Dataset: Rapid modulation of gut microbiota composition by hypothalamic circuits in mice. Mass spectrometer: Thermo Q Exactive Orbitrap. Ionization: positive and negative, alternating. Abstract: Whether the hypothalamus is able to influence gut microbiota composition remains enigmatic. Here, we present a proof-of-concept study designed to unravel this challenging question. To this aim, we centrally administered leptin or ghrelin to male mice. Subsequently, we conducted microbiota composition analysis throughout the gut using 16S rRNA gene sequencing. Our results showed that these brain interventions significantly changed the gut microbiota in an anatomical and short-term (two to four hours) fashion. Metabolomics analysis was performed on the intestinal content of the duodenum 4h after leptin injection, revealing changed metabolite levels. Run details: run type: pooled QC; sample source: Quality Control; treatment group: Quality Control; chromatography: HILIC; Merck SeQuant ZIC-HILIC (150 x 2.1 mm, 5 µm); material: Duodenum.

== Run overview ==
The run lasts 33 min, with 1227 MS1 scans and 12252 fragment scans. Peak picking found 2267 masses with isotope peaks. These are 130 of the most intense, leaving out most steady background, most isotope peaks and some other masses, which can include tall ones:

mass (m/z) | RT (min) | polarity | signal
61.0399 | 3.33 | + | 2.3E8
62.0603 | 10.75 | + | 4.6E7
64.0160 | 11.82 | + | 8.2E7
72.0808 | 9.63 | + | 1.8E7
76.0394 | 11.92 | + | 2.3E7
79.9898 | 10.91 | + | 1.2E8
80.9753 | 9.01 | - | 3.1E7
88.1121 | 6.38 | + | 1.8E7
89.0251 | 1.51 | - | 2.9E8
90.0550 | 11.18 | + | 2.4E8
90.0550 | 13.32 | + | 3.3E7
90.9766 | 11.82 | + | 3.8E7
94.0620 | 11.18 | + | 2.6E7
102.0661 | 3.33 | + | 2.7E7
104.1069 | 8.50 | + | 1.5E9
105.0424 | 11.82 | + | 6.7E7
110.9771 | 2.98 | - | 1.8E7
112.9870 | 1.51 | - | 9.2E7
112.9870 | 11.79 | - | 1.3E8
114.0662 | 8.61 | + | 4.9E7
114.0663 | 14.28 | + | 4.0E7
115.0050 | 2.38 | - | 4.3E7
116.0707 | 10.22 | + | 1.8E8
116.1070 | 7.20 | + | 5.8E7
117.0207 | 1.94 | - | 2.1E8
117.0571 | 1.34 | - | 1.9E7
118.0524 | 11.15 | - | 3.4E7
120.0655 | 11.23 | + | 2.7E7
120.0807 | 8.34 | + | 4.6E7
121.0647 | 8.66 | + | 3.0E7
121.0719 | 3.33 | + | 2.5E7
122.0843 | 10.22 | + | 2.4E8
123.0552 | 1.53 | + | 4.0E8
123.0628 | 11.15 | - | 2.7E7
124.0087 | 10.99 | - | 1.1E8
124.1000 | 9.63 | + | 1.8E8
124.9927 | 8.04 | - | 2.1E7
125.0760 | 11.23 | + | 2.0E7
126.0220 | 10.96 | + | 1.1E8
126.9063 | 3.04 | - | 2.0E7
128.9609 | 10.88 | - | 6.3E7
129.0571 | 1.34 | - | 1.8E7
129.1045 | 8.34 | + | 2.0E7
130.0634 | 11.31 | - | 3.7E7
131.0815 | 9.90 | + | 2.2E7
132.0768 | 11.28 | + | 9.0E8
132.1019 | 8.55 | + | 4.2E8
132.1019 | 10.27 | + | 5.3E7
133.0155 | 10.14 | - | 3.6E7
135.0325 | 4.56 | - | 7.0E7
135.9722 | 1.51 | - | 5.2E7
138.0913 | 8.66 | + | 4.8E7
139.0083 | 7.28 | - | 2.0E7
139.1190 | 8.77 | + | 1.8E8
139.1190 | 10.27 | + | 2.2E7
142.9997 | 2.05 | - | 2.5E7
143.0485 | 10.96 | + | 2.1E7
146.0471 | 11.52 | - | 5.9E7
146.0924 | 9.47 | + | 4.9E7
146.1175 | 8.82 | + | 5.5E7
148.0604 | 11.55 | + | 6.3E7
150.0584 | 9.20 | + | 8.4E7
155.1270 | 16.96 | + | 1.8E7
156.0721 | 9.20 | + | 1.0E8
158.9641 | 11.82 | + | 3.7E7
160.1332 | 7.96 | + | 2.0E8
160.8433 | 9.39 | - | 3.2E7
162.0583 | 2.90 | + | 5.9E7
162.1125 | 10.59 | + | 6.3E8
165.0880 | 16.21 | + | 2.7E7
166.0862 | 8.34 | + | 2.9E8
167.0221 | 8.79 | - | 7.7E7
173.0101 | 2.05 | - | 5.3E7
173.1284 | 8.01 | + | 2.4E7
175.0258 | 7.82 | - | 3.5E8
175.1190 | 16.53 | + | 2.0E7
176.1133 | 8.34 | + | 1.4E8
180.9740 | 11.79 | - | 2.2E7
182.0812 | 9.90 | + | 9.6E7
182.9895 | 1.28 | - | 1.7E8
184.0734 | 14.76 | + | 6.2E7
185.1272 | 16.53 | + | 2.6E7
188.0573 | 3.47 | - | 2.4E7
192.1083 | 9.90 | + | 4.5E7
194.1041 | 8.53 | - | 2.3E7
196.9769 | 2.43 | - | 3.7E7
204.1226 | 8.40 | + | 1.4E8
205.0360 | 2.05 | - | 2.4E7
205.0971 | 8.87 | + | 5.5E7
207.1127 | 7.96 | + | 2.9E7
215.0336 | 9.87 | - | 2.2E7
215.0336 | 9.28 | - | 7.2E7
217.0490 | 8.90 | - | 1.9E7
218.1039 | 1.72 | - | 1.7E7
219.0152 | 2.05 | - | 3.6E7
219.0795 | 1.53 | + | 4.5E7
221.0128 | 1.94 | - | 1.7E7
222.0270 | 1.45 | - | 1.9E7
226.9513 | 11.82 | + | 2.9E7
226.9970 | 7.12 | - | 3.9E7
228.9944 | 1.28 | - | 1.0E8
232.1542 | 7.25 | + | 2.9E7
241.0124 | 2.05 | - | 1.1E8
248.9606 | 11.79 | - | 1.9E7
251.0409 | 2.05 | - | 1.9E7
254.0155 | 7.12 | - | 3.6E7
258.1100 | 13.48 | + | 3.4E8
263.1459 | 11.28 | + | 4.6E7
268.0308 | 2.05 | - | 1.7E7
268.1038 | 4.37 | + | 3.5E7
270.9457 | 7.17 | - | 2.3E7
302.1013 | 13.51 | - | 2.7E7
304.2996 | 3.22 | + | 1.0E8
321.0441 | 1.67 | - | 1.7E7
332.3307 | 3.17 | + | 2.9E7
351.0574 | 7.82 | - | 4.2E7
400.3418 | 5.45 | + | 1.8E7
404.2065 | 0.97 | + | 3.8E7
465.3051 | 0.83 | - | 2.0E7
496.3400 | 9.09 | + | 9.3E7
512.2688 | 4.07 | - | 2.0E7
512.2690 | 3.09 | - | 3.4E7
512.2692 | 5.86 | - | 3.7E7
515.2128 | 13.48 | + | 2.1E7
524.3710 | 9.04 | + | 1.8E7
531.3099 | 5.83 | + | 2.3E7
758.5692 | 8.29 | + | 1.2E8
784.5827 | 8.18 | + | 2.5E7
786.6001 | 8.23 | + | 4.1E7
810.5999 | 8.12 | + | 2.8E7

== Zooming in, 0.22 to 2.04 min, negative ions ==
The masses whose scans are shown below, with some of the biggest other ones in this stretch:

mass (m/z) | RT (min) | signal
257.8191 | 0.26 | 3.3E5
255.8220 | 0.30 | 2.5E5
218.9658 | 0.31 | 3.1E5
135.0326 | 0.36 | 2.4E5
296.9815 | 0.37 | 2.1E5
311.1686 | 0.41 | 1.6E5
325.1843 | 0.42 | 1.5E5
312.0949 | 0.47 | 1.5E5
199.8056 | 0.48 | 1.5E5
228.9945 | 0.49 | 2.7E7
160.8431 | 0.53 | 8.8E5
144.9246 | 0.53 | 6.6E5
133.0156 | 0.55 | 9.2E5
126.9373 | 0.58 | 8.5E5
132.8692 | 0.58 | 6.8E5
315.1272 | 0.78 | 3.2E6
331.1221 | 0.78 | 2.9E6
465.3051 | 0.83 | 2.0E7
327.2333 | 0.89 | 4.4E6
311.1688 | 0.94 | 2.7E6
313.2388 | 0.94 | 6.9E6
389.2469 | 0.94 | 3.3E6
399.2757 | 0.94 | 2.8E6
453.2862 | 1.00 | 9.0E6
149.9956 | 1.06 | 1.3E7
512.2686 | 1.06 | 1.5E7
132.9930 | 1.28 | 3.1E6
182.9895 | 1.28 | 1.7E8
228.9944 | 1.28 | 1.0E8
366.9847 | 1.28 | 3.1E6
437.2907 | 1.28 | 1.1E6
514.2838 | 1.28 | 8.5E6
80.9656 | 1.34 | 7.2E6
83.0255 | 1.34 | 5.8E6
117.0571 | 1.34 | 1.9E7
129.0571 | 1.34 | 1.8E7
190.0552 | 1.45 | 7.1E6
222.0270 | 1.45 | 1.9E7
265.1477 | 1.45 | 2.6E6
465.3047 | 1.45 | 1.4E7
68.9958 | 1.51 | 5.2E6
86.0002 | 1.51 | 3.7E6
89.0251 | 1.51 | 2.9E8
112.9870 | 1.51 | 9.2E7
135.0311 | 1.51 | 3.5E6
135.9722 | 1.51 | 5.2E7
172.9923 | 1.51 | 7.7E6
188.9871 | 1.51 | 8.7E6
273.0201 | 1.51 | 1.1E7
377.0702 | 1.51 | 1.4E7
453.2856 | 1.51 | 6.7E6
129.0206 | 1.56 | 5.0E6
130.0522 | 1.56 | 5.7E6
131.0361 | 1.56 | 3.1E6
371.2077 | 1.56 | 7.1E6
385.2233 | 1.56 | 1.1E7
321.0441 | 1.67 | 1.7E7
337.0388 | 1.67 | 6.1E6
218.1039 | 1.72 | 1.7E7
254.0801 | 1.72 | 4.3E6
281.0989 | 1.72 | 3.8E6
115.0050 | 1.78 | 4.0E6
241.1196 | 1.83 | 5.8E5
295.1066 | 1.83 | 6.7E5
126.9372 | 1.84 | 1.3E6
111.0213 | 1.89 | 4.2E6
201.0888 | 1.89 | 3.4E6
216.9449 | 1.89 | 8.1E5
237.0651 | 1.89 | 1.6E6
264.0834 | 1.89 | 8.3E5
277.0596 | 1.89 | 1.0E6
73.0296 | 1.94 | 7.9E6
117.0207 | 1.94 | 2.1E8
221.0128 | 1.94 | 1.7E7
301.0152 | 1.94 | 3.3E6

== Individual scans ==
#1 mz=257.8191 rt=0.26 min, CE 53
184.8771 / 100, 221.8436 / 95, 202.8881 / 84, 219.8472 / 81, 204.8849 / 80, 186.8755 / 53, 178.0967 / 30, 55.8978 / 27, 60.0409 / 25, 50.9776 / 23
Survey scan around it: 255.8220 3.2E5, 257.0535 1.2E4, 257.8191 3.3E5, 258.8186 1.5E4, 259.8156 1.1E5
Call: Reads as inorganic or metal-containing ion. (p = 0.80)

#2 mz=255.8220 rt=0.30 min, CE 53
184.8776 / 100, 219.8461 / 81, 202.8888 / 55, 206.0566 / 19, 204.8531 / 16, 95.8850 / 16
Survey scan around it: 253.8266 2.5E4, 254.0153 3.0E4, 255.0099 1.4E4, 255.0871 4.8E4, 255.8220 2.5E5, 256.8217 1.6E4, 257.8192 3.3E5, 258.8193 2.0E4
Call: Reads as inorganic or metal-containing ion. (p = 0.80)

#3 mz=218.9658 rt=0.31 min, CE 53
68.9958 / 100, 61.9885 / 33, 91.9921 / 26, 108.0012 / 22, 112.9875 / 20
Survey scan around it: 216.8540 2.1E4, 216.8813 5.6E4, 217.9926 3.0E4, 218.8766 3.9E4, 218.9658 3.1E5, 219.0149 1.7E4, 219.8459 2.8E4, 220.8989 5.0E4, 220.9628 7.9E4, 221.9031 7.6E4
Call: Best ion formula, uncertain: C3H2ClF6O2-. A better scan would help confirm this. Much of the strong signal is not assigned to this ion.

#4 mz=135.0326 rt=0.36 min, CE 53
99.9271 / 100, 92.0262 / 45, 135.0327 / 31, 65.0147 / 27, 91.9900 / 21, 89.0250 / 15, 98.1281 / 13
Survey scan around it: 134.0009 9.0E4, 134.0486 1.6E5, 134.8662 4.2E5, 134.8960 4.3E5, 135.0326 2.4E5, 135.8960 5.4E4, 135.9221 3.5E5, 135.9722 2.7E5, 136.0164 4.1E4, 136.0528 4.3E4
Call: Precursor loses HNCO to 92.0262. No formula scored well. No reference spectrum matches. The spectrum may be mixed.

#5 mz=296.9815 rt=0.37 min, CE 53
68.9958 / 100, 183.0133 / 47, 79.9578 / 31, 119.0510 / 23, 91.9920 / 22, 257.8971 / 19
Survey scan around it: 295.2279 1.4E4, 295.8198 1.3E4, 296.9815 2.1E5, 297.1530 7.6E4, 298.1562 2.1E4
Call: Best ion formula, uncertain: C5H4F6NaO6-. This ion alone may not settle the call. (p = 0.90)

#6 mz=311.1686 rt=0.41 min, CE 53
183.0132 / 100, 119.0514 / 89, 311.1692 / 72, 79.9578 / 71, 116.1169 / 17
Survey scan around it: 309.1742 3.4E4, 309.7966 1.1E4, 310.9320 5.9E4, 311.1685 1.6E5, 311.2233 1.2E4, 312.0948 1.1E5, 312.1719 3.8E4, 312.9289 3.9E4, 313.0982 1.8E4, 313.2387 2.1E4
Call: Likely formula C17H28O3S ([M-H]-, ion C17H27O3S-). (p = 0.98). Likely class: Benzene and substituted derivatives.
Possible structures for C17H28O3S [M-H]- (probability): 4-undecan-3-ylbenzenesulfonic acid, CCCCCCCCC(CC)c1ccc(S(=O)(=O)O)cc1 (10%); C11-LAS, CCCCCCC(CCCC)c1ccc(S(=O)(=O)O)cc1 (7%); 4-undecan-6-ylbenzenesulfonic acid, CCCCCC(CCCCC)c1ccc(S(=O)(=O)O)cc1 (5%); 4-undecan-2-ylbenzenesulfonic acid, CCCCCCCCCC(C)c1ccc(S(=O)(=O)O)cc1 (4%); none of these (74%)
Annotated peaks: 311.1692: C17H27O3S- precursor; 183.0132: C8H7O3S-

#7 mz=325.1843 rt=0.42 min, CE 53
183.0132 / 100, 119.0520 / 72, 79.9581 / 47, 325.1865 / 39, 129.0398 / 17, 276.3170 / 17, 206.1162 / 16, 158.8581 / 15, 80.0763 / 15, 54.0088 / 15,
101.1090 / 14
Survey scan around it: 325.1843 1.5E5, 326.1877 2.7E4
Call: Ion formula C18H29O3S-; adduct and structure open. A better scan would help confirm this.

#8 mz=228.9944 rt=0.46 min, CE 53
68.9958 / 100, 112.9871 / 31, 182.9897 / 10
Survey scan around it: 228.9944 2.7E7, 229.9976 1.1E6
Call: Ion formula C4H3F6O4-; adduct and structure open. (p = 0.99).
Annotated peaks: 182.9897: C3HF6O2-; 68.9958: CF3-

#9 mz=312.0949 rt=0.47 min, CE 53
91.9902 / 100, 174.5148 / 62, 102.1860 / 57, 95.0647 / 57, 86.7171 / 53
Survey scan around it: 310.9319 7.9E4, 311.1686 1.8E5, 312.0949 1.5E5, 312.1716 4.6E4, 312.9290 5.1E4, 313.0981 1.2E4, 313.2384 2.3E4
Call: Best ion formula, uncertain: C11H14N5O6-. A better scan would help confirm this. Much of the strong signal is not assigned to this ion.

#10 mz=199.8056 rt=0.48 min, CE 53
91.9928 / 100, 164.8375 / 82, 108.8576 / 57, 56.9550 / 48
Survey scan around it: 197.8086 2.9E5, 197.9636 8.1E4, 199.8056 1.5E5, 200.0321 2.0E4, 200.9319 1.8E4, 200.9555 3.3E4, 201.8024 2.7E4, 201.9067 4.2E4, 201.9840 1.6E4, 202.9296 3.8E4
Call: Reads as inorganic or metal-containing ion. (p = 0.65)

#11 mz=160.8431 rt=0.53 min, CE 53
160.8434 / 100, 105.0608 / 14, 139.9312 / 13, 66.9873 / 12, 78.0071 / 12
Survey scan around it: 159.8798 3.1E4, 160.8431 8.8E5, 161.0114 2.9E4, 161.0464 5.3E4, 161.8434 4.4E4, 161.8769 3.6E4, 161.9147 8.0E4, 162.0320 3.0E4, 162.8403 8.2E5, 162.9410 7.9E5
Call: Reads as inorganic or metal-containing ion. A better scan would help confirm this. (p = 0.77)

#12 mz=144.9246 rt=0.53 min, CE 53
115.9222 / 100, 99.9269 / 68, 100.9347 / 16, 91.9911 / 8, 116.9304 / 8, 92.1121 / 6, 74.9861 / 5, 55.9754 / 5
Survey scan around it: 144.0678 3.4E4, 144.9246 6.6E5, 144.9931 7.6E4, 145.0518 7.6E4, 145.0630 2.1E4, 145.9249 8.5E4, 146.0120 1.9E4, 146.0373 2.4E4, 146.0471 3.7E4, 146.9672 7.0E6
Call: Reads as inorganic or metal-containing ion. (p = 0.80)

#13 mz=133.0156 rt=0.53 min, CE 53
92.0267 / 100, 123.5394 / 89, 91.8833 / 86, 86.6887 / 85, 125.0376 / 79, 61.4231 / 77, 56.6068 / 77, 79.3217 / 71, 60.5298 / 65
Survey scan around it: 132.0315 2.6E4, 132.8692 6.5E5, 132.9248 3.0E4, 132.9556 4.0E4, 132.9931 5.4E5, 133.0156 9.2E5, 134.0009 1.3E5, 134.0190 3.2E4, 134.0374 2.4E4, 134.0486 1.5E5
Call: Best ion formula, uncertain: C5HN4O-. A better scan would help confirm this. Much of the strong signal is not assigned to this ion. The spectrum may be mixed.

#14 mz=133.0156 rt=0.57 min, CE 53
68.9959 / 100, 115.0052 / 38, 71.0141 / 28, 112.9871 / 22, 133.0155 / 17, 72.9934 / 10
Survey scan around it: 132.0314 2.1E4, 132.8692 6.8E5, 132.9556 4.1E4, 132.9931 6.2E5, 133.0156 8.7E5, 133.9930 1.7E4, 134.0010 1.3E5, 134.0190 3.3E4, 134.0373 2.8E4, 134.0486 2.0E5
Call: Best ion formula, uncertain: C5HN4O-. A better scan would help confirm this. Much of the strong signal is not assigned to this ion. The spectrum may be mixed.

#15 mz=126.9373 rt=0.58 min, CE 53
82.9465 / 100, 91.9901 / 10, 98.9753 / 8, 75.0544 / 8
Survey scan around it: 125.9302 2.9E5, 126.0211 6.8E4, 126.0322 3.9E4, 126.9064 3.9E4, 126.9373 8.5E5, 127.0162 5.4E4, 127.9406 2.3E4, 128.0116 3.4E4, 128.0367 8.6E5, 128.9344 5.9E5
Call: Reads as inorganic or metal-containing ion. (p = 0.65)

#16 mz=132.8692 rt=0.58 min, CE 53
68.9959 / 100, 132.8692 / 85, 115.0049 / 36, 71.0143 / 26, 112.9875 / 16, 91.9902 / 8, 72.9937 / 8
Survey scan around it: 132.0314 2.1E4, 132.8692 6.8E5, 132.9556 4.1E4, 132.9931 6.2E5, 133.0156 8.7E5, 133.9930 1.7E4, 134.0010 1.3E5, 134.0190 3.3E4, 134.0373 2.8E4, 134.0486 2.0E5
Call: No formula scored well. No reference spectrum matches. The spectrum may be mixed.

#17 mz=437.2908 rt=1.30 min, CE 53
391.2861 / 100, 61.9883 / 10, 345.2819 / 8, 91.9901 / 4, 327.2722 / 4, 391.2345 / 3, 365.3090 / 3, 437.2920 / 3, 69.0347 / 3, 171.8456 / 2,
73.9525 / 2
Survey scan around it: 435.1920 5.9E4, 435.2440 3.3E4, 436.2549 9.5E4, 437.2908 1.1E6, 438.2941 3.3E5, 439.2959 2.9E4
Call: Ion formula C25H41O6-; adduct and structure open. (p = 1.00).
Annotated peaks: 437.2920: C25H41O6- precursor; 391.2861: C24H39O4-

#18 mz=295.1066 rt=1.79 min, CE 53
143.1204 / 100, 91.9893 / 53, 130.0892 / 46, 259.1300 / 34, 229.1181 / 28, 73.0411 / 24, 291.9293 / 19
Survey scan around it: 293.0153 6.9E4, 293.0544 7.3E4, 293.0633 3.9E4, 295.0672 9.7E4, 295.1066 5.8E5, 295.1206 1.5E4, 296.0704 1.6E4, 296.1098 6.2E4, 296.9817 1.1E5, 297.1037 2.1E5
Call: Likely formula C11H20N2O5 ([M+Cl]-, ion C11H20ClN2O5-).

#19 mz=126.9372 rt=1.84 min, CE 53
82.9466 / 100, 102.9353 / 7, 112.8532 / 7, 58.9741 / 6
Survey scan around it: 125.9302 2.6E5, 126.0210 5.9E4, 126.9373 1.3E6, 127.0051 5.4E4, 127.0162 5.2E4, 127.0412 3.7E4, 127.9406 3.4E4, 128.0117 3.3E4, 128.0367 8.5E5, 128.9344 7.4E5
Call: Reads as inorganic or metal-containing ion. (p = 0.65)

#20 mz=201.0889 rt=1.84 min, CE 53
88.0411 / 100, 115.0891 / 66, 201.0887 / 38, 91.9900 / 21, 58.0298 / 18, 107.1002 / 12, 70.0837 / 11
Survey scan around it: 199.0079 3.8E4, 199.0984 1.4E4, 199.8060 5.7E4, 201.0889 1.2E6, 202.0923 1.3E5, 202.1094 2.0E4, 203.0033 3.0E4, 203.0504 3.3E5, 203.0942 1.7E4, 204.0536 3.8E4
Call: [M-H]- of C8H14N2O4; probably 2-[[(2S)-2-acetamidopropanoyl]amino]propanoic acid, CC(=O)NC(C)C(=O)NC(C)C(=O)O or a near isomer. (p = 0.71).
Annotated peaks: 201.0887: C8H13N2O4- precursor; 88.0411: C3H6NO2-; 58.0298: C2H4NO-

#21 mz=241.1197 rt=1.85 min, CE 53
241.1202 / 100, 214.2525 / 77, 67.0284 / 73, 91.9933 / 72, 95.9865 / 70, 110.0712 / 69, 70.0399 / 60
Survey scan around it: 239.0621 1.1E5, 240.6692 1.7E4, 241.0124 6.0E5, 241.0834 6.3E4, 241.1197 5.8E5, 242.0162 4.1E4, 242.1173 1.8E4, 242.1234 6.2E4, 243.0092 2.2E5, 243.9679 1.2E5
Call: Ion formula C11H17N2O4-; adduct and structure open. A better scan would help confirm this. The spectrum may be mixed.

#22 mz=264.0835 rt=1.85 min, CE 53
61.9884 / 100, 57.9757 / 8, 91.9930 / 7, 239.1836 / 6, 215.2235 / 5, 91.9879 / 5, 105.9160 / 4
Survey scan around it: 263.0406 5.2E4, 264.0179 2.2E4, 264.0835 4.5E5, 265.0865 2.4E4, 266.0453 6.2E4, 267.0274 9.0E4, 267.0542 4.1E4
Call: Comes out with scan 20, and the two masses fit one molecule, C8H14N2O4, as [M-H]- there and [M+NO3]- here. The ion is then C8H14N3O7-.

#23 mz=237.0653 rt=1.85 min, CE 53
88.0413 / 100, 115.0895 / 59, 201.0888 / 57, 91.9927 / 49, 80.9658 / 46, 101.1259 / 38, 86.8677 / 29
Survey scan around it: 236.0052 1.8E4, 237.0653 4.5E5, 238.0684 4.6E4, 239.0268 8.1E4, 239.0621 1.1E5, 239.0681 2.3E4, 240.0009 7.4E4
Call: Elutes with scan 20, and the two masses fit one molecule, C8H14N2O4, as [M-H]- there and [M+Cl]- here. The ion is then C8H14ClN2O4-.

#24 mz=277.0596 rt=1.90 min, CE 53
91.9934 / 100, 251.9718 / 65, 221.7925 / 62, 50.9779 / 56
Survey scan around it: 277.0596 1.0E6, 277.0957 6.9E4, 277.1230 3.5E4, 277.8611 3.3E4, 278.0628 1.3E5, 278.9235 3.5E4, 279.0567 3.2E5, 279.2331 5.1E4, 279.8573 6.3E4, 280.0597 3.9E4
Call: Reads as inorganic or metal-containing ion. (p = 0.65)

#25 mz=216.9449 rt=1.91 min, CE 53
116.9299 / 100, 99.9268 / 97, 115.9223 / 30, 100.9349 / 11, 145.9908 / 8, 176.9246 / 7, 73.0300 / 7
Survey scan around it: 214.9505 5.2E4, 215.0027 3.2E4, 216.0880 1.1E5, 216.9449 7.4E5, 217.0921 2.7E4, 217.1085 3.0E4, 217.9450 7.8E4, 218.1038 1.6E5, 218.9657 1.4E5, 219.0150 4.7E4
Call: Reads as inorganic or metal-containing ion. (p = 0.80)

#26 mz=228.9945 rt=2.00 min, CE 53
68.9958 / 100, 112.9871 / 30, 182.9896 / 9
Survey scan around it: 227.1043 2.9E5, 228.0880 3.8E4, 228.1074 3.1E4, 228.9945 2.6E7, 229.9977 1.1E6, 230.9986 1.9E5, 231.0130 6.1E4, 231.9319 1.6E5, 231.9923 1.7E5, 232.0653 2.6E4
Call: Best ion formula, uncertain: C4H3F6O4-. (p = 0.84).
Annotated peaks: 182.9896: C3HF6O2-; 68.9958: CF3-

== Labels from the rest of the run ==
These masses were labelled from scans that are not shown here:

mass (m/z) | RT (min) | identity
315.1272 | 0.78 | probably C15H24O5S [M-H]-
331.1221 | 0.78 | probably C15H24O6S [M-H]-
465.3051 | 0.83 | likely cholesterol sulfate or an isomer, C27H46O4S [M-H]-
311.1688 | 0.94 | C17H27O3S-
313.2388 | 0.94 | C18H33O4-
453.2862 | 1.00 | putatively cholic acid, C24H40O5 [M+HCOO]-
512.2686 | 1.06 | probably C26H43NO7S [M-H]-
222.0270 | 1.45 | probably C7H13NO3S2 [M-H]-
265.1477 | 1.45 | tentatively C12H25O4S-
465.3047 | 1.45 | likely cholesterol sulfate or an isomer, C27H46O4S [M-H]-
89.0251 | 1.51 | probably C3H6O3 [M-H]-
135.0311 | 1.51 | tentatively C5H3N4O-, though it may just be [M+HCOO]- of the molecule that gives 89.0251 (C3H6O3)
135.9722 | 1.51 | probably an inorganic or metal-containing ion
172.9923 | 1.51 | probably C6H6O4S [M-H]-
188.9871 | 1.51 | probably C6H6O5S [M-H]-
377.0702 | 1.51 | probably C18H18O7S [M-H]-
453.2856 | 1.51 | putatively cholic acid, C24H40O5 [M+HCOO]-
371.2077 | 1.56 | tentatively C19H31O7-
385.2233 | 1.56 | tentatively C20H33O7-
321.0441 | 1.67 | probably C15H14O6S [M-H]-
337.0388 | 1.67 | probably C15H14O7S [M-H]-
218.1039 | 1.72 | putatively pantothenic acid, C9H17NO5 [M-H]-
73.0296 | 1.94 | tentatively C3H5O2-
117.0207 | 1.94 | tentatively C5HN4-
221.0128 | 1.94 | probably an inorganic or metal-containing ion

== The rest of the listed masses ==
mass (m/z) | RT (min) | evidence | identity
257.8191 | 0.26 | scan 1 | probably an inorganic or metal-containing ion
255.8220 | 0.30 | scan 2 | probably an inorganic or metal-containing ion
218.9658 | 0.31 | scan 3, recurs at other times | tentatively C3H2ClF6O2- (the spectrum may be mixed) (perhaps background, or a peak's tail)
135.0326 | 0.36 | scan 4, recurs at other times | unknown (perhaps background, or a peak's tail)
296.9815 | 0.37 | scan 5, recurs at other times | tentatively C5H4F6NaO6- (perhaps background, or a peak's tail)
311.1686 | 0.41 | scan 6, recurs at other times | probably C17H28O3S [M-H]- (perhaps background, or a peak's tail)
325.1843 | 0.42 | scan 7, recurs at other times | probably C18H29O3S- (perhaps background, or a peak's tail)
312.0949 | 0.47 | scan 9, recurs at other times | tentatively C11H14N5O6- (the spectrum may be mixed) (perhaps background, or a peak's tail)
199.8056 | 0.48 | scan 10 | probably an inorganic or metal-containing ion
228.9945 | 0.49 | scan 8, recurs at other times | C4H3F6O4- (perhaps background, or a peak's tail)
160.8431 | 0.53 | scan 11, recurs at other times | probably an inorganic or metal-containing ion (perhaps background, or a peak's tail)
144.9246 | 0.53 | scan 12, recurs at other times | probably an inorganic or metal-containing ion (perhaps background, or a peak's tail)
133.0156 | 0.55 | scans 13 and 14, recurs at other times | tentatively C5HN4O- (the spectrum may be mixed) (perhaps background, or a peak's tail)
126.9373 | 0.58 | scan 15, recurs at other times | probably an inorganic or metal-containing ion (perhaps background, or a peak's tail)
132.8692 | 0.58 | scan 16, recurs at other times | unknown (perhaps background, or a peak's tail)
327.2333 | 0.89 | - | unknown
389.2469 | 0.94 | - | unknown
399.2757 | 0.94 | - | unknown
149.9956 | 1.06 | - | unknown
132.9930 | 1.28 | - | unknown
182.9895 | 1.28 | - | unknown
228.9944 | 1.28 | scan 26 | tentatively C4H3F6O4-
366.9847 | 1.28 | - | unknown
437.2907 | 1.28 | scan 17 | C25H41O6-
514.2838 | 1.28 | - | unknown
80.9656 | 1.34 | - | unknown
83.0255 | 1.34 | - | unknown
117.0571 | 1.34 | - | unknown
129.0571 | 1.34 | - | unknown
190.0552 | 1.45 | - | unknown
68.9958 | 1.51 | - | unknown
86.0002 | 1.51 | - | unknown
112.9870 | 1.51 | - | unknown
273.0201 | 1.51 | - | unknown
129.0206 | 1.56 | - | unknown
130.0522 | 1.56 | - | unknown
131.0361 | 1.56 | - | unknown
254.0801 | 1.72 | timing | probably [M+Cl]- of the molecule that gives 218.1039 (putatively pantothenic acid)
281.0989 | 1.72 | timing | probably [M+NO3]- of the molecule that gives 218.1039 (putatively pantothenic acid)
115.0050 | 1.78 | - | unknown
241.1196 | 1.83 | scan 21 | probably C11H17N2O4- (the spectrum may be mixed)
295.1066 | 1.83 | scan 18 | probably C11H20N2O5 [M+Cl]-
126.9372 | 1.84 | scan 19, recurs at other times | probably an inorganic or metal-containing ion (perhaps background, or a peak's tail)
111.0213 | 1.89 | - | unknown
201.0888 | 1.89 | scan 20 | likely 2-[[(2S)-2-acetamidopropanoyl]amino]propanoic acid or an isomer, C8H14N2O4 [M-H]-
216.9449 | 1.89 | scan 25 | probably an inorganic or metal-containing ion
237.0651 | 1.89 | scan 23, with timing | probably [M+Cl]- of the molecule that gives 201.0888 (C8H14N2O4)
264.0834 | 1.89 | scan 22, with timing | probably [M+NO3]- of the molecule that gives 201.0888 (C8H14N2O4)
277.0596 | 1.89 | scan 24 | probably an inorganic or metal-containing ion
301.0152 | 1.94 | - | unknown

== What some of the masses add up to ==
- At 1.72 min, 3 masses probably come from one molecule, putatively pantothenic acid (C9H17NO5): 218.1039 [M-H]-, 254.0801 [M+Cl]- and 281.0989 [M+NO3]-.
- At 1.89 min, 3 masses probably come from one molecule, likely 2-[[(2S)-2-acetamidopropanoyl]amino]propanoic acid or an isomer (C8H14N2O4): 201.0888 [M-H]-, 237.0651 [M+Cl]- and 264.0834 [M+NO3]-.